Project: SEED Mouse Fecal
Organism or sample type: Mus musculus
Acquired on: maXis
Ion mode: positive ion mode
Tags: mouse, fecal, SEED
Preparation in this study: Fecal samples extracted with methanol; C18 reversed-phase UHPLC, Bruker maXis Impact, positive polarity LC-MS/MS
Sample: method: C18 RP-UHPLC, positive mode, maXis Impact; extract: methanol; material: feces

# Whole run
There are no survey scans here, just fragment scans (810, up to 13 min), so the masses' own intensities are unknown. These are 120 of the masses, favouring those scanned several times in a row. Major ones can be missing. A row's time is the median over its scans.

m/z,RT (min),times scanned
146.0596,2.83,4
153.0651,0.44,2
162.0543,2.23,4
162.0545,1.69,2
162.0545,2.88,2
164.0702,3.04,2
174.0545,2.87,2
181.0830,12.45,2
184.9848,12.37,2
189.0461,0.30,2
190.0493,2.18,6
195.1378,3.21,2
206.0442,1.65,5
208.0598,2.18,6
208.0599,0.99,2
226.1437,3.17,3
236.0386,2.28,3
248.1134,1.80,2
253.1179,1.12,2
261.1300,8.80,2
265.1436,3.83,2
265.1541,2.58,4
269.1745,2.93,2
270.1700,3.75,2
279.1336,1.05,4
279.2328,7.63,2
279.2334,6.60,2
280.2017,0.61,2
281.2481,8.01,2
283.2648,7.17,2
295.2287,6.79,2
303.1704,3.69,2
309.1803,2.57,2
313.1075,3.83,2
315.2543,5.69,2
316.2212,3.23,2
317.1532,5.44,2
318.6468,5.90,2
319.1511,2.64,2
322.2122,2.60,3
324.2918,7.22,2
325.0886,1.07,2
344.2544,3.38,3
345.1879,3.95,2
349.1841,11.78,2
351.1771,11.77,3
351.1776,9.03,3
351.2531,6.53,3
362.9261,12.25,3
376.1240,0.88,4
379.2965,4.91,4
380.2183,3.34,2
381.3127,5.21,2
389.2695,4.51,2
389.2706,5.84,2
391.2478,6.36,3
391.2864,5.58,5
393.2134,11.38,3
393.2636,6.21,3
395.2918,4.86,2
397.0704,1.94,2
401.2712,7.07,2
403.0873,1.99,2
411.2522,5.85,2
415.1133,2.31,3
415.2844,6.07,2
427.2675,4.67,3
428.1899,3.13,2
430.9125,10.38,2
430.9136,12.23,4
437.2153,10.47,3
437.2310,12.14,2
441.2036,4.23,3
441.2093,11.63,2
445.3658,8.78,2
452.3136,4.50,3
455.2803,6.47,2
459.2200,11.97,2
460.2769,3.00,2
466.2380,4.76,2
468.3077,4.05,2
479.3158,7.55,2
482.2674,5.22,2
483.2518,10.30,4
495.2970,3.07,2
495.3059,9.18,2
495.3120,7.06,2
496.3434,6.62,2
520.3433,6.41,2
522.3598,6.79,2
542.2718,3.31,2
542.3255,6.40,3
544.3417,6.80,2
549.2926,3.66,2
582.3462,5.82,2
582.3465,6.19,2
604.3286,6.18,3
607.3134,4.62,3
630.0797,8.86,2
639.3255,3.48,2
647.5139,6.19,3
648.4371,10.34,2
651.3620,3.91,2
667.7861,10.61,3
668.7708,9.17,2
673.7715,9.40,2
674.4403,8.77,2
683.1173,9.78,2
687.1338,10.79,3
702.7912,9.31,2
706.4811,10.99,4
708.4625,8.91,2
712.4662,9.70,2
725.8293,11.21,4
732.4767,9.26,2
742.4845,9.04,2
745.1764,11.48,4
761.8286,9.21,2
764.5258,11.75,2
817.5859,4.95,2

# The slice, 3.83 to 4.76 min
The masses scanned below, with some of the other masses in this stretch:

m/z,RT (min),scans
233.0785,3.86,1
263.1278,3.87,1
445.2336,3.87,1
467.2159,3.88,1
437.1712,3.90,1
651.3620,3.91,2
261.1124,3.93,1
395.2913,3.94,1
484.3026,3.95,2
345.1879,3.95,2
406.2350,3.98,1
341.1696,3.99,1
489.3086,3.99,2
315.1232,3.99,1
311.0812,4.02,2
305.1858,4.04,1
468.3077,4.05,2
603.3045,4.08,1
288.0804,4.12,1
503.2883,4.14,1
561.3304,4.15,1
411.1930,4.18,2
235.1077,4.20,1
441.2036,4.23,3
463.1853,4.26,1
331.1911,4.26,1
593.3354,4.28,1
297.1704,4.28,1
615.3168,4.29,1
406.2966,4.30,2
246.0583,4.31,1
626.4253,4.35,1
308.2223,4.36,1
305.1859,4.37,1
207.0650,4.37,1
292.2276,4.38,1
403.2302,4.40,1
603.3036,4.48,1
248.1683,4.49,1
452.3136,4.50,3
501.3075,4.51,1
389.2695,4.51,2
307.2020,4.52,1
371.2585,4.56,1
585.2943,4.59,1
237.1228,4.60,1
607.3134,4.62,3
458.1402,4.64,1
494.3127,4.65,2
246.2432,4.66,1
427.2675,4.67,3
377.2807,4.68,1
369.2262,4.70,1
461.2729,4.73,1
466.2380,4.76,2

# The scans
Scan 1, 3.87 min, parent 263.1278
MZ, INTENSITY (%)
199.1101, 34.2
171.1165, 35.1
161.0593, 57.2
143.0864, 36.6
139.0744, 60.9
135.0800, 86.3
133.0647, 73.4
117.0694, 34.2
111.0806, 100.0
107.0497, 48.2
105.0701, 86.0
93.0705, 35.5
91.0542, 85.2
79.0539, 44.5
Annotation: C15H19O4+; most likely C15H18O4 as [M+H]+. No structure assigned.
Peaks: 199.1101: C14H15O+ | 171.1165: C13H15+ | 161.0593: C10H9O2+ | 143.0864: C11H11+ | 139.0744: C8H11O2+ | 135.0800: C9H11O+ | 133.0647: C9H9O+ | 117.0694: C9H9+ | 111.0806: C7H11O+ | 107.0497: C7H7O+ | 105.0701: C8H9+ | 93.0705: C7H9+ | 91.0542: C7H7+ | 79.0539: C6H7+

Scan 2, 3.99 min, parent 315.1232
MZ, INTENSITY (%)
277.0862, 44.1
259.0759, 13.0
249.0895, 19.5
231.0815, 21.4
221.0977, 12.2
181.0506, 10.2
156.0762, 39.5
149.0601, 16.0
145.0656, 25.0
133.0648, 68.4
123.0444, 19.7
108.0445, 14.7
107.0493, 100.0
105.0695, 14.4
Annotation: C18H19O5+; most likely C18H18O5 as [M+H]+. No structure assigned.
Peaks: 249.0895: C17H13O2+ | 231.0815: C17H11O+ | 221.0977: C16H13O+ | 181.0506: C9H9O4+ | 149.0601: C9H9O2+ | 145.0656: C10H9O+ | 133.0648: C9H9O+ | 123.0444: C7H7O2+ | 107.0493: C7H7O+ | 105.0695: C8H9+
Structure candidates for C18H18O5 [M+H]+, most likely first: 5-Hydroxyenterolactone, O=C1OCC(Cc2cccc(O)c2)C1Cc1cc(O)cc(O)c1, p=0.05 | 6-Hydroxyenterolactone, O=C1OCC(Cc2cccc(O)c2)C1Cc1cc(O)ccc1O, p=0.05 | 4'-Hydroxyenterolactone, O=C1OCC(Cc2ccc(O)c(O)c2)C1Cc1cccc(O)c1, p=0.05 | 4-Hydroxyenterolactone, O=C1OCC(Cc2cccc(O)c2)C1Cc1ccc(O)c(O)c1, p=0.05 | 7-Hydroxyenterolactone, O=C1OCC(Cc2cccc(O)c2)C1C(O)c1cccc(O)c1, p=0.03 | none of these, p=0.77

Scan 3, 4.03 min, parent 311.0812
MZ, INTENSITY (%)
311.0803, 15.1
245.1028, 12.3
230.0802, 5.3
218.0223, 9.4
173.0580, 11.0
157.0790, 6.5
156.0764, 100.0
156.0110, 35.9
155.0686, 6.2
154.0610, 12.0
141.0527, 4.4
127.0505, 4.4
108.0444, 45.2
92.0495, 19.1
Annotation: [M+H]+ of C12H14N4O4S, probably Sulfadimethoxine, COc1cc(NS(=O)(=O)c2ccc(N)cc2)nc(OC)n1.
Peaks: 311.0803: precursor | 245.1028: C12H13N4O2+ | 156.0764: C6H10N3O2+ | 156.0110: C6H6NO2S+ | 154.0610: C6H8N3O2+ | 127.0505: C5H7N2O2+ | 108.0444: C6H6NO+ | 92.0495: C6H6N+
Structure candidates for C12H14N4O4S [M+H]+, most likely first: Sulfadimethoxine, COc1cc(NS(=O)(=O)c2ccc(N)cc2)nc(OC)n1, p=0.79 | sulphamoprine, COc1cc(OC)nc(NS(=O)(=O)c2ccc(N)cc2)n1, p=0.09 | Sulfadoxine, COc1ncnc(NS(=O)(=O)c2ccc(N)cc2)c1OC, p=0.05 | none of these, p=0.07

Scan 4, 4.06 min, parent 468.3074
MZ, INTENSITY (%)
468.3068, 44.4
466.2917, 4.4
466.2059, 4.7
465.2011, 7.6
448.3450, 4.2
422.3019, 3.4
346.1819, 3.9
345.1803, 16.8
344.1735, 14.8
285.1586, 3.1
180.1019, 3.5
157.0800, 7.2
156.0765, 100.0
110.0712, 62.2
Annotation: Best ion formula, uncertain: C24H42N3O6+.
Peaks: 468.3068: precursor | 156.0765: C6H10N3O2+ | 110.0712: C5H8N3+

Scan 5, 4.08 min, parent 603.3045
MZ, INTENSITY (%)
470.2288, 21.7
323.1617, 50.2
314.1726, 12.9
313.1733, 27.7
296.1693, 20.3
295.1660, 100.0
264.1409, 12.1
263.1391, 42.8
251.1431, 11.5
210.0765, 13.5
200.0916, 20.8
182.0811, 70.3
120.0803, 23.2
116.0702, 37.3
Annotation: C30H43N4O9+; most likely C30H42N4O9 as [M+H]+. No structure assigned.
Peaks: 470.2288: C25H32N3O6+ | 295.1660: C15H23N2O4+ | 263.1391: C14H19N2O3+ | 251.1431: C18H19O+ | 210.0765: C10H12NO4+ | 200.0916: C9H14NO4+ | 182.0811: C9H12NO3+ | 120.0803: C8H10N+ | 116.0702: C5H10NO2+

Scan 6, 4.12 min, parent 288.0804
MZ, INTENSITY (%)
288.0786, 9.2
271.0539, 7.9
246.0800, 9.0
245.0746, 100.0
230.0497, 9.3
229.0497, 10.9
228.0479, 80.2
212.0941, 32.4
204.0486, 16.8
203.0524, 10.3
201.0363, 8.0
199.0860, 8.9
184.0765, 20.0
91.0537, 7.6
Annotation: Best ion formula, uncertain: C14H14N3O2S+.
Peaks: 288.0786: precursor | 271.0539: C14H11N2O2S+ | 245.0746: C13H13N2OS+ | 228.0479: C13H10NOS+ | 204.0486: C11H10NOS+ | 203.0524: C12H11OS+ | 201.0363: C12H9OS+ | 199.0860: C12H11N2O+ | 184.0765: C12H10NO+ | 91.0537: C7H7+

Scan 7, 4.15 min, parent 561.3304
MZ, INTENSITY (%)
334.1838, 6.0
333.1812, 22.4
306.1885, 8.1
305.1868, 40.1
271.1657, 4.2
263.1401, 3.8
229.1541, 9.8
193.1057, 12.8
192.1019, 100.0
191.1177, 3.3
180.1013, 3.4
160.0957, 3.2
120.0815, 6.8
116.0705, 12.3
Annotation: Best ion formula, uncertain: C29H45N4O7+.
Peaks: 305.1868: C17H25N2O3+ | 271.1657: C13H23N2O4+ | 229.1541: C11H21N2O3+ | 192.1019: C11H14NO2+ | 120.0815: C8H10N+ | 116.0705: C5H10NO2+

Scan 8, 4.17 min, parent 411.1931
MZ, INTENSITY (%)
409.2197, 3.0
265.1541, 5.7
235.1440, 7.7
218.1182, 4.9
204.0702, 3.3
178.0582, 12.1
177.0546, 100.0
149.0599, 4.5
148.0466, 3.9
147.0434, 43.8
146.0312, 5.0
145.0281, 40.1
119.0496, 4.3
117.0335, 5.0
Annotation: [M+H]+ of C23H26N2O5, probably COc1cc(C=CC(=O)NCCCCNC(=O)C=Cc2ccc(O)cc2)ccc1O. Class: Cinnamic acids and derivatives.
Peaks: 265.1541: C14H21N2O3+ | 235.1440: C13H19N2O2+ | 218.1182: C13H16NO2+ | 177.0546: C10H9O3+ feruloyl acylium | 149.0599: C9H9O2+ | 147.0434: C9H7O2+ coumaroyl acylium | 145.0281: C9H5O2+ | 119.0496: C8H7O+ | 117.0335: C8H5O+
Structure candidates for C23H26N2O5 [M+H]+, most likely first: COc1cc(C=CC(=O)NCCCCNC(=O)C=Cc2ccc(O)cc2)ccc1O, p=0.72 | Coumaroyl feruloylputrescine, COc1cc(C=CC(=O)N(CCCCN)C(=O)C=Cc2ccc(O)cc2)ccc1O, p=0.04 | none of these, p=0.24

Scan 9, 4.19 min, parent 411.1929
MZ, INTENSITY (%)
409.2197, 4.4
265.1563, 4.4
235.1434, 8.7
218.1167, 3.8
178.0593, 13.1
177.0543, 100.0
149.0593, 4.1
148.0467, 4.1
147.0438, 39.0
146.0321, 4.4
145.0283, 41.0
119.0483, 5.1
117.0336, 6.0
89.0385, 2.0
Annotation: [M+H]+ of C23H26N2O5, probably COc1cc(C=CC(=O)NCCCCNC(=O)C=Cc2ccc(O)cc2)ccc1O.
Peaks: 235.1434: C13H19N2O2+ | 177.0543: C10H9O3+ feruloyl acylium | 149.0593: C9H9O2+ | 147.0438: C9H7O2+ coumaroyl acylium | 145.0283: C9H5O2+ | 119.0483: C8H7O+ | 117.0336: C8H5O+
Structure candidates for C23H26N2O5 [M+H]+, most likely first: COc1cc(C=CC(=O)NCCCCNC(=O)C=Cc2ccc(O)cc2)ccc1O, p=0.72 | Coumaroyl feruloylputrescine, COc1cc(C=CC(=O)N(CCCCN)C(=O)C=Cc2ccc(O)cc2)ccc1O, p=0.04 | none of these, p=0.24

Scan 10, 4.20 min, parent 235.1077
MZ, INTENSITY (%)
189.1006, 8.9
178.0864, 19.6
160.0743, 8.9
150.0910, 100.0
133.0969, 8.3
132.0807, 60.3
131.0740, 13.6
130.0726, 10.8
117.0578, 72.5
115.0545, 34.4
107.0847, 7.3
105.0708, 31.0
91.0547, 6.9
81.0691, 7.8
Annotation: C12H15N2O3+; most likely C12H14N2O3 as [M+H]+. No structure assigned. Class: Carboxylic acids and derivatives.
Peaks: 189.1006: C11H13N2O+ | 178.0864: C10H12NO2+ | 160.0743: C10H10NO+ | 150.0910: C9H12NO+ | 132.0807: C9H10N+ | 115.0545: C9H7+ | 107.0847: C8H11+ | 105.0708: C8H9+ | 91.0547: C7H7+ | 81.0691: C6H9+
Structure candidates for C12H14N2O3 [M+H]+, most likely first: C=CCCc1ccc(C(=O)NCC(=O)O)nc1 (in silico), p=0.17 | none of these, p=0.83

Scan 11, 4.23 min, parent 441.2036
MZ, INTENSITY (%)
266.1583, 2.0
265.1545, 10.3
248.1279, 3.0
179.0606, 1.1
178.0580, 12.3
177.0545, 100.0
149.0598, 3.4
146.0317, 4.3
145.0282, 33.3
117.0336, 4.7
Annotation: Level 2: Diferuloyl putrescine | C24H28N2O6 | [M+H]+ | COc1cc(C=CC(=O)NCCCCNC(=O)C=Cc2ccc(O)c(OC)c2)ccc1O Isomers are not excluded.
Peaks: 265.1545: C14H21N2O3+ | 248.1279: C14H18NO3+ | 177.0545: C10H9O3+ feruloyl acylium | 149.0598: C9H9O2+ | 145.0282: C9H5O2+ | 117.0336: C8H5O+

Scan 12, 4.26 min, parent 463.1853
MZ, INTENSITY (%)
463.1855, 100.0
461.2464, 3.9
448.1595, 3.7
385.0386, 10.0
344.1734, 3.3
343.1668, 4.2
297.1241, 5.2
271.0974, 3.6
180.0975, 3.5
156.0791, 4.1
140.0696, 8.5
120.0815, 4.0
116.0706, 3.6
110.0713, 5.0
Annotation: Comes out with scan 11, and the two masses fit one molecule, C24H28N2O6, as [M+H]+ there and [M+Na]+ here. The ion is then C24H28N2NaO6+.
Peaks: 463.1855: precursor | 120.0815: C8H10N+ | 116.0706: C5H10NO2+

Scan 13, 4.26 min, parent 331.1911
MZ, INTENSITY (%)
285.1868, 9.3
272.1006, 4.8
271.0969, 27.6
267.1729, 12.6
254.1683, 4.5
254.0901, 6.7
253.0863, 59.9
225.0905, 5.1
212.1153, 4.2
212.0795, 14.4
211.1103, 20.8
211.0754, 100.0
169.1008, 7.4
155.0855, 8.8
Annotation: Best ion formula, uncertain: C20H27O4+. This scan alone may not settle the call. Much of the strong signal is not assigned to this ion.

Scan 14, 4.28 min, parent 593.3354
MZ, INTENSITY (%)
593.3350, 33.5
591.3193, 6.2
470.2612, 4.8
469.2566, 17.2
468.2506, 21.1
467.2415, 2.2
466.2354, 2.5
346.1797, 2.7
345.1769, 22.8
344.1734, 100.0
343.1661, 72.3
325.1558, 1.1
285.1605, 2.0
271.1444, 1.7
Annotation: C33H45N4O6+; most likely C33H44N4O6 as [M+H]+. No structure assigned.
Peaks: 593.3350: precursor | 469.2566: C28H37O6+
Structure candidates for C33H44N4O6 [M+H]+, most likely first: CCC1=C(C)C(=O)NC1CC1=NC(=Cc2[nH]c(CC3NC(=O)C(CC)C3C)c(C)c2CCC(=O)O)C(CCC(=O)O)=C1C (in silico), p=0.12 | CCC=C(C)C(Cc1[nH]c(C=C2N=C(CC3NC(=O)C(C)=C3CC)C(C)=C2CCC(=O)O)c(CCC(=O)O)c1C)NC=O, p=0.04 | none of these, p=0.84

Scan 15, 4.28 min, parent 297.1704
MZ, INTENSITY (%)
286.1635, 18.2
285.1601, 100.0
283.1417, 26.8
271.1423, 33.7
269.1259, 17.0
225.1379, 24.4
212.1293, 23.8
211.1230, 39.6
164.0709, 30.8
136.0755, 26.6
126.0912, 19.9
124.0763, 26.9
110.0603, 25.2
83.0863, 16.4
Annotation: Best ion formula, uncertain: C16H25O5+. This scan alone may not settle the call. Much of the strong signal is not assigned to this ion.

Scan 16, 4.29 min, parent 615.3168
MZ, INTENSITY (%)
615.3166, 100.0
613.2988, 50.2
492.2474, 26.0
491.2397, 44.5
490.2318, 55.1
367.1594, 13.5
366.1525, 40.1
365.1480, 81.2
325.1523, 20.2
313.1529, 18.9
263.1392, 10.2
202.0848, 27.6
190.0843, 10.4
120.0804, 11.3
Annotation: Elutes with scan 14, and together they fit one molecule, C33H44N4O6, as [M+H]+ there and [M+Na]+ here. Tentatively Urobilinogen, CCC1=C(C)C(Cc2[nH]c(Cc3[nH]c(CC4NC(=O)C(C)=C4CC)c(C)c3CCC(=O)O)c(CCC(=O)O)c2C)NC1=O (C33H44N4O6, [M+Na]+).
Structure candidates for C33H44N4O6 [M+Na]+, most likely first: Urobilinogen, CCC1=C(C)C(Cc2[nH]c(Cc3[nH]c(CC4NC(=O)C(C)=C4CC)c(C)c3CCC(=O)O)c(CCC(=O)O)c2C)NC1=O, p=0.60 | CCC1=C(C)C(Cc2[nH]c(Cc3[nH]c(CC4NC(=O)C(CC)=C4C)c(C)c3CCC(=O)O)c(CCC(=O)O)c2C)NC1=O, p=0.05 | none of these, p=0.35

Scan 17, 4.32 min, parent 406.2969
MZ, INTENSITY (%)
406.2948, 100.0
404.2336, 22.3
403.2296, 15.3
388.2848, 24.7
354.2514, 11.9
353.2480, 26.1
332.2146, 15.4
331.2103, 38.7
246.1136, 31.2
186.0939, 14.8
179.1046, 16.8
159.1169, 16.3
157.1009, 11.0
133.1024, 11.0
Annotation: Best ion formula, uncertain: C24H40NO4+.
Peaks: 406.2948: precursor | 388.2848: C24H38NO3+ | 353.2480: C24H33O2+ | 159.1169: C12H15+ | 157.1009: C12H13+ | 133.1024: C10H13+
Structure candidates, most likely first: 3,12-Diketocholanic acid, CC(CCC(=O)O)C1CCC2C3CCC4CC(=O)CCC4(C)C3CC(=O)C12C as [M+NH4]+, p=0.11 | CC(CCC(=O)O)C1CCC2C3C(O)CC4CC(N)CCC4(C)C3CC(=O)C12C as [M+H]+, p=0.05 | none of these, p=0.84

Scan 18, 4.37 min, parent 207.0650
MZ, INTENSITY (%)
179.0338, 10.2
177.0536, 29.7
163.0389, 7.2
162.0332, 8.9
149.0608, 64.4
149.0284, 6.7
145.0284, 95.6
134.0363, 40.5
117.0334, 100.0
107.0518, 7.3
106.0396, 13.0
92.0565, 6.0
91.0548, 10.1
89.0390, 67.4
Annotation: Composition C11H11O4+; not identified further.
Peaks: 179.0338: C9H7O4+ | 177.0536: C10H9O3+ | 163.0389: C9H7O3+ | 149.0608: C9H9O2+ | 145.0284: C9H5O2+ | 117.0334: C8H5O+ | 91.0548: C7H7+ | 89.0390: C7H5+

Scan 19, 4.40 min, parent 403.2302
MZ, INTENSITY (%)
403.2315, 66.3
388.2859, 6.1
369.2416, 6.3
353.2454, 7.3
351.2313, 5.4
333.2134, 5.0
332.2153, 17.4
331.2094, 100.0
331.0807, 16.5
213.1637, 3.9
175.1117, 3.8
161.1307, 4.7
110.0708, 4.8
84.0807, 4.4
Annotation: C18H36NaO8+; most likely C18H36O8 as [M+Na]+. No structure assigned. This scan alone may not settle the call.
Structure candidates for C18H36O8 [M+Na]+, most likely first: CC(O)COC(C)COC(C)COC(C)COC(C)COCCC(=O)O, p=0.23 | CCC(C)COCCOCCOCCOCCOCCOCCC(=O)O, p=0.09 | none of these, p=0.68

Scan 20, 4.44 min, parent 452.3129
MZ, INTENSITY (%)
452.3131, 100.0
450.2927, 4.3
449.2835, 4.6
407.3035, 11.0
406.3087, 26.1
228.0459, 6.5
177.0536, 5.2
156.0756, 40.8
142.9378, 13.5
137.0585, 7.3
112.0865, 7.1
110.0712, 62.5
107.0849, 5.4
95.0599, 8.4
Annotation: C24H42N3O5+; most likely C24H41N3O5 as [M+H]+. No structure assigned.
Peaks: 452.3131: precursor | 406.3087: C23H40N3O3+ | 156.0756: C6H10N3O2+ | 112.0865: C5H10N3+ | 110.0712: C5H8N3+ | 107.0849: C8H11+ | 95.0599: C5H7N2+
Structure candidates for C24H41N3O5 [M+H]+, most likely first: O=C(O)CCCCCCCCCCCCCCCCC(=O)NC(Cc1cnc[nH]1)C(=O)O (in silico), p=0.12 | O=C(CCCCCCCC1OC1CCCCCCCCO)NC(Cc1cnc[nH]1)C(=O)O (in silico), p=0.04 | none of these, p=0.84

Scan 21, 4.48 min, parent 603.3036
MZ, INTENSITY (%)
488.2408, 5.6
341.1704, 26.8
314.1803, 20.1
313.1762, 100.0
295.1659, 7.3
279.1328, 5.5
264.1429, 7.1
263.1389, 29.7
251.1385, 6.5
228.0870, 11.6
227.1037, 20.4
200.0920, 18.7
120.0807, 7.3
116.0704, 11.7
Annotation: Best ion formula, uncertain: C30H43N4O9+.
Peaks: 488.2408: C25H34N3O7+ | 313.1762: C15H25N2O5+ | 295.1659: C15H23N2O4+ | 263.1389: C14H19N2O3+ | 251.1385: C13H19N2O3+ | 228.0870: C10H14NO5+ | 227.1037: C10H15N2O4+ | 200.0920: C9H14NO4+ | 120.0807: C8H10N+ | 116.0704: C5H10NO2+

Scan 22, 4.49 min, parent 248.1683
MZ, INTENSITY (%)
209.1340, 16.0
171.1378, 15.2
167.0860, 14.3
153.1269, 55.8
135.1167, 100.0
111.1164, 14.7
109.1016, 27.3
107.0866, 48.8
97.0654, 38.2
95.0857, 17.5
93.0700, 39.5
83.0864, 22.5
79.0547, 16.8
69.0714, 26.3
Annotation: Candidate ion formulas, none certain: C12H26NO2S+, score 0.81. If right, neutral C12H25NO2S, [M+H]+. Assuming C12H26NO2S+: assigned product ions: 171.1378 C10H19O2+, 153.1269 C10H17O+, 135.1167 C10H15+, 111.1164 C8H15+, 109.1016 C8H13+, 107.0866 C8H11+, 97.0654 C6H9O+, 95.0857 C7H11+, 93.0700 C7H9+, 83.0864 C6H11+, 79.0547 C6H7+, 69.0714 C5H9+. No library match.

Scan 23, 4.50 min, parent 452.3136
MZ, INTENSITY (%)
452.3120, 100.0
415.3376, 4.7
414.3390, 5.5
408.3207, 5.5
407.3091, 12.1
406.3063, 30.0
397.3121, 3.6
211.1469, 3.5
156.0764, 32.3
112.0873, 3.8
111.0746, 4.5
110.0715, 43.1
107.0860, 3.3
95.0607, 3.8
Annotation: C24H42N3O5+; most likely C24H41N3O5 as [M+H]+. No structure assigned.
Peaks: 452.3120: precursor | 408.3207: C23H42N3O3+ | 406.3063: C23H40N3O3+ | 156.0764: C6H10N3O2+ | 112.0873: C5H10N3+ | 110.0715: C5H8N3+ | 107.0860: C8H11+ | 95.0607: C5H7N2+
Structure candidates for C24H41N3O5 [M+H]+, most likely first: O=C(O)CCCCCCCCCCCCCCCCC(=O)NC(Cc1cnc[nH]1)C(=O)O (in silico), p=0.12 | O=C(CCCCCCCC1OC1CCCCCCCCO)NC(Cc1cnc[nH]1)C(=O)O (in silico), p=0.04 | none of these, p=0.84

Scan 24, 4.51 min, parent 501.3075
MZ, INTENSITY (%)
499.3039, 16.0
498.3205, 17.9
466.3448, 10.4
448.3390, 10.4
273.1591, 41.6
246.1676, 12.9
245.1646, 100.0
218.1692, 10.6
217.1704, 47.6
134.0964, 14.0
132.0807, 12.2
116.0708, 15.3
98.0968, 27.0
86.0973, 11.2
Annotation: Fragments with one fitting formula: 116.0708 C5H10NO2+, 98.0968 C6H12N+, 86.0973 C5H12N+. No confident formula. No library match.

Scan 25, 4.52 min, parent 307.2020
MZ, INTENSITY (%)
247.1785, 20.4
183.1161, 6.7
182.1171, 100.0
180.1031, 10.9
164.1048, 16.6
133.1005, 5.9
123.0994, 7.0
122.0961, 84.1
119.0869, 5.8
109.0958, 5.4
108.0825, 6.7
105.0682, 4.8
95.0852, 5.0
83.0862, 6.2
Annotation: Best ion formula, uncertain: C17H27N2O3+.
Peaks: 247.1785: C15H23N2O+ | 183.1161: C14H15+ | 182.1171: C10H16NO2+ | 180.1031: C10H14NO2+ | 133.1005: C10H13+ | 122.0961: C8H12N+ | 119.0869: C9H11+ | 108.0825: C7H10N+ | 105.0682: C8H9+ | 95.0852: C7H11+ | 83.0862: C6H11+

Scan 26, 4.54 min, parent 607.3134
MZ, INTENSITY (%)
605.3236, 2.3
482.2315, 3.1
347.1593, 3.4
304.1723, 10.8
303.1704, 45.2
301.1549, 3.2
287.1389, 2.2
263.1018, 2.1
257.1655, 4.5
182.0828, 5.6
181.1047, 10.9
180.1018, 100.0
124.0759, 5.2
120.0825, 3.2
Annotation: C33H43N4O7+; most likely C33H42N4O7 as [M+H]+. No structure assigned.
Peaks: 303.1704: C17H23N2O3+ | 257.1655: C16H21N2O+ | 182.0828: C9H12NO3+ | 180.1018: C10H14NO2+ | 124.0759: C7H10NO+

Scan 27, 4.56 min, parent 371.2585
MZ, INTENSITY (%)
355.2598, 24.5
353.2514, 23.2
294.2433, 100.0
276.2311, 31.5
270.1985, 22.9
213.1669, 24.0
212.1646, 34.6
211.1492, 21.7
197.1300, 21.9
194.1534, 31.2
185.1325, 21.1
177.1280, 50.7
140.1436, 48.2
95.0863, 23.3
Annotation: Composition C24H35O3+; not identified further. Class: Steroids and steroid derivatives.
Peaks: 353.2514: C24H33O2+ | 211.1492: C16H19+ | 185.1325: C14H17+ | 177.1280: C12H17O+ | 95.0863: C7H11+

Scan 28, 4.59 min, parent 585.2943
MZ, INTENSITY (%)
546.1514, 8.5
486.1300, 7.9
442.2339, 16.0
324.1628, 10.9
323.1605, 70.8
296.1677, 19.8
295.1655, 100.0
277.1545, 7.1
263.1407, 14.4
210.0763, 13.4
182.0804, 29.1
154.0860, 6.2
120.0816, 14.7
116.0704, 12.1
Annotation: C30H41N4O8+; most likely C30H40N4O8 as [M+H]+. No structure assigned. This scan alone may not settle the call.
Peaks: 295.1655: C15H23N2O4+ | 277.1545: C15H21N2O3+ | 210.0763: C10H12NO4+ | 182.0804: C9H12NO3+ | 154.0860: C8H12NO2+ | 120.0816: C8H10N+ | 116.0704: C5H10NO2+

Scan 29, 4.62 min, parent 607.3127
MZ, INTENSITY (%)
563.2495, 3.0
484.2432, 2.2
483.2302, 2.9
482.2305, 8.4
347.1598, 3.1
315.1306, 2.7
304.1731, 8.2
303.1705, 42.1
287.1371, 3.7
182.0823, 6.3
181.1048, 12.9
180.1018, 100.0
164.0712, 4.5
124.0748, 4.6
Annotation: C33H43N4O7+; most likely C33H42N4O7 as [M+H]+. No structure assigned. Class: Tetrapyrroles and derivatives.
Peaks: 303.1705: C17H23N2O3+ | 182.0823: C9H12NO3+ | 180.1018: C10H14NO2+ | 164.0712: C9H10NO2+ | 124.0748: C7H10NO+

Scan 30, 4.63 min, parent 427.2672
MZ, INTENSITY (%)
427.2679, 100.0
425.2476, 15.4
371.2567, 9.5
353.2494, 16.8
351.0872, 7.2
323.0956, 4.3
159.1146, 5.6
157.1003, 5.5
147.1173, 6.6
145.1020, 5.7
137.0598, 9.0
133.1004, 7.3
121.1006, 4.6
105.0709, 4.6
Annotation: No confident formula. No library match.

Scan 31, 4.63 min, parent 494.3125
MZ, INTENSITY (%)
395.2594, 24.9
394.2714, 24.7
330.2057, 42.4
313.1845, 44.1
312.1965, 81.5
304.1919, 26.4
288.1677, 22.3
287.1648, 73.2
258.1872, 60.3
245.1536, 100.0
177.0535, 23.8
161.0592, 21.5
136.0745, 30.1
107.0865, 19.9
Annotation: C27H44NO7+; most likely C27H43NO7 as [M+H]+. No structure assigned. This scan alone may not settle the call.
Peaks: 395.2594: C26H35O3+ | 330.2057: C20H28NO3+ | 304.1919: C18H26NO3+ | 287.1648: C18H23O3+ | 258.1872: C17H24NO+ | 245.1536: C16H21O2+ | 177.0535: C10H9O3+ | 161.0592: C10H9O2+ | 136.0745: C8H10NO+ | 107.0865: C8H11+

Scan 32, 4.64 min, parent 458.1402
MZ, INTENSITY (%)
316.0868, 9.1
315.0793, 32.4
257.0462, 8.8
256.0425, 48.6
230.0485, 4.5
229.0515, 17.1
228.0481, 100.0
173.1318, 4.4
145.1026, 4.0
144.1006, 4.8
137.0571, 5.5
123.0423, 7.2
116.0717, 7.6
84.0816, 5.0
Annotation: Fragments with one fitting formula: 116.0717 C5H10NO2+. Candidate ion formulas, none certain: C22H24N3O6S+, score 0.22. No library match.

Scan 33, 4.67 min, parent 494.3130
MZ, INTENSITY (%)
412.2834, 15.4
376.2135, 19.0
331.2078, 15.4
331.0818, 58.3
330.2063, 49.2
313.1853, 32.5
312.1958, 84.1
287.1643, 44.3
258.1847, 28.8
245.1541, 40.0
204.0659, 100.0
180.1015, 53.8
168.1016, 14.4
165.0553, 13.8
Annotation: C27H44NO7+; most likely C27H43NO7 as [M+H]+. No structure assigned. This scan alone may not settle the call.
Peaks: 412.2834: C26H38NO3+ | 376.2135: C21H30NO5+ | 330.2063: C20H28NO3+ | 287.1643: C18H23O3+ | 258.1847: C17H24NO+ | 245.1541: C16H21O2+ | 204.0659: C11H10NO3+ | 180.1015: C10H14NO2+ | 168.1016: C9H14NO2+ | 165.0553: C9H9O3+

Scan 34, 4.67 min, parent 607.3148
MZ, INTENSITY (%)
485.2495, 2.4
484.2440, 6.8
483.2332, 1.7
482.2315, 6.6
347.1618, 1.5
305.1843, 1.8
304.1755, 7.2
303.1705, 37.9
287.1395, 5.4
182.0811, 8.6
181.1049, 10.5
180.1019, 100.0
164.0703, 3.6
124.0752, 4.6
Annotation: C33H43N4O7+; most likely C33H42N4O7 as [M+H]+. No structure assigned.
Peaks: 303.1705: C17H23N2O3+ | 287.1395: C16H19N2O3+ | 182.0811: C9H12NO3+ | 180.1019: C10H14NO2+ | 124.0752: C7H10NO+

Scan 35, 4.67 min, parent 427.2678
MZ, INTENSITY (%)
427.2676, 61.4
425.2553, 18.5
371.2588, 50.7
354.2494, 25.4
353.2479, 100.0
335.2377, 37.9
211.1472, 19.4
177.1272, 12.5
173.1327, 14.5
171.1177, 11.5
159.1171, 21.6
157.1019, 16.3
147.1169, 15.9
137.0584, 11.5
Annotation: Fragments with one fitting formula: 157.1019 C12H13+. No confident formula. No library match.

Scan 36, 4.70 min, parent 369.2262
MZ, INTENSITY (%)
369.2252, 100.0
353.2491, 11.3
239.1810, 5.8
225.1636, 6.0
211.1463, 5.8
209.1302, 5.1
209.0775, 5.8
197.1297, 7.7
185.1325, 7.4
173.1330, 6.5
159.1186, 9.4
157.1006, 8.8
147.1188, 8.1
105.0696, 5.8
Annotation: Best ion formula, uncertain: C20H33O6+. This ion alone may not settle the call.
Peaks: 369.2252: precursor | 239.1810: C18H23+ | 225.1636: C17H21+ | 185.1325: C14H17+ | 173.1330: C13H17+ | 159.1186: C12H15+ | 157.1006: C12H13+ | 147.1188: C11H15+ | 105.0696: C8H9+

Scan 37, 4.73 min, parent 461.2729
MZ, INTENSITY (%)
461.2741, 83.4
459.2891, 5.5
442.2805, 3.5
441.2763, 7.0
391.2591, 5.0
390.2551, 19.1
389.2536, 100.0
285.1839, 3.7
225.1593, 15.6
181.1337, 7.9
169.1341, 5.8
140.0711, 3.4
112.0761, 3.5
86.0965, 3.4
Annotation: C21H42NaO9+; most likely C21H42O9 as [M+Na]+. No structure assigned. This scan alone may not settle the call.
Structure candidates for C21H42O9 [M+Na]+, most likely first: CC(O)COC(C)COC(C)COC(C)COC(C)COC(C)COCCC(=O)O, p=0.17 | CC(O)COC(C)COC(C)COC(C)COC(C)COC(C)COC(C)C(=O)O (in silico), p=0.08 | none of these, p=0.75

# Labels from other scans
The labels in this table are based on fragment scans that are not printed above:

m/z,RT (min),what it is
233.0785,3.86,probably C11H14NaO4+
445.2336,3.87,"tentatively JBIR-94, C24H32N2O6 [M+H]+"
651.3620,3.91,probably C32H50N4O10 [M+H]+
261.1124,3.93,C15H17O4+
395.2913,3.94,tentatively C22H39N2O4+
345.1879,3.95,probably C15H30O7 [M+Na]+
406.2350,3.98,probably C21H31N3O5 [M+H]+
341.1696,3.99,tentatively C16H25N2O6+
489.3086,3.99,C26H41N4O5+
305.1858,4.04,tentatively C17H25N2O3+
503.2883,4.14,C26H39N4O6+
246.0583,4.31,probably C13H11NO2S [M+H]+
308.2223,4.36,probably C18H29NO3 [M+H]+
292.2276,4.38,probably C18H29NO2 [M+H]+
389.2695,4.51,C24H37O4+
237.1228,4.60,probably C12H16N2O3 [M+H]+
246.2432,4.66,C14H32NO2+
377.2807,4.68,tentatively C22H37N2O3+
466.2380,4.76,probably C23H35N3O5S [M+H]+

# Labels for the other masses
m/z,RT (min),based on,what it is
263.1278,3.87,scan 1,probably C15H18O4 [M+H]+
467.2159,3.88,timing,probably [M+Na]+ of the molecule that gives 445.2336 (tentatively JBIR-94)
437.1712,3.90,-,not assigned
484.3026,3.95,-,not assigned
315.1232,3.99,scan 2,probably C18H18O5 [M+H]+
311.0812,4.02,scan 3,"likely Sulfadimethoxine, C12H14N4O4S [M+H]+, often an added standard"
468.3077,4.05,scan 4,tentatively C24H42N3O6+
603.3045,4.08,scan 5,probably C30H42N4O9 [M+H]+
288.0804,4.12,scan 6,tentatively C14H14N3O2S+
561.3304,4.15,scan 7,tentatively C29H45N4O7+
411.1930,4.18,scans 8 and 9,"likely COc1cc(C=CC(=O)NCCCCNC(=O)C=Cc2ccc(O)cc2)ccc1O, C23H26N2O5 [M+H]+"
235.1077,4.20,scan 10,probably C12H14N2O3 [M+H]+
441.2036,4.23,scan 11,"putatively Diferuloyl putrescine, C24H28N2O6 [M+H]+"
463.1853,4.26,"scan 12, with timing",probably [M+Na]+ of the molecule that gives 441.2036 (putatively Diferuloyl putrescine)
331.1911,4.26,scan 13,tentatively C20H27O4+ (the spectrum may be mixed)
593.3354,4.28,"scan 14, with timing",probably [M+H]+ of the molecule that gives 615.3168 (tentatively Urobilinogen)
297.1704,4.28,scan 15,tentatively C16H25O5+ (the spectrum may be mixed)
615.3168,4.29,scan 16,"tentatively Urobilinogen, C33H44N4O6 [M+Na]+"
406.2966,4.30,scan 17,tentatively C24H40NO4+
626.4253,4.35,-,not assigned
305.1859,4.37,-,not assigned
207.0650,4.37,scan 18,C11H11O4+
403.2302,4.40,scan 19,probably C18H36O8 [M+Na]+
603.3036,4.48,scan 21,tentatively C30H43N4O9+
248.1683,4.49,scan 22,not assigned
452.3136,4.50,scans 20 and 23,probably C24H41N3O5 [M+H]+
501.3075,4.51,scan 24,not assigned
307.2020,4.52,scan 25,tentatively C17H27N2O3+
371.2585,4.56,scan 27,C24H35O3+
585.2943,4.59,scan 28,probably C30H40N4O8 [M+H]+
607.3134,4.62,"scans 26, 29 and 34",probably C33H42N4O7 [M+H]+
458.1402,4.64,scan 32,not assigned
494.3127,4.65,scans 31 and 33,probably C27H43NO7 [M+H]+
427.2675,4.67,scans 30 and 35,not assigned
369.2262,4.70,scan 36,tentatively C20H33O6+
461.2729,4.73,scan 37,probably C21H42O9 [M+Na]+

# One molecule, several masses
- At 3.87 min, 2 masses probably come from one molecule, tentatively JBIR-94 (C24H32N2O6): 445.2336 [M+H]+ and 467.2159 [M+Na]+.
- At 4.23 min, 2 masses probably come from one molecule, putatively Diferuloyl putrescine (C24H28N2O6): 441.2036 [M+H]+ and 463.1853 [M+Na]+.
- At 4.29 min, 2 masses probably come from one molecule, tentatively Urobilinogen (C33H44N4O6): 615.3168 [M+Na]+ and 593.3354 [M+H]+.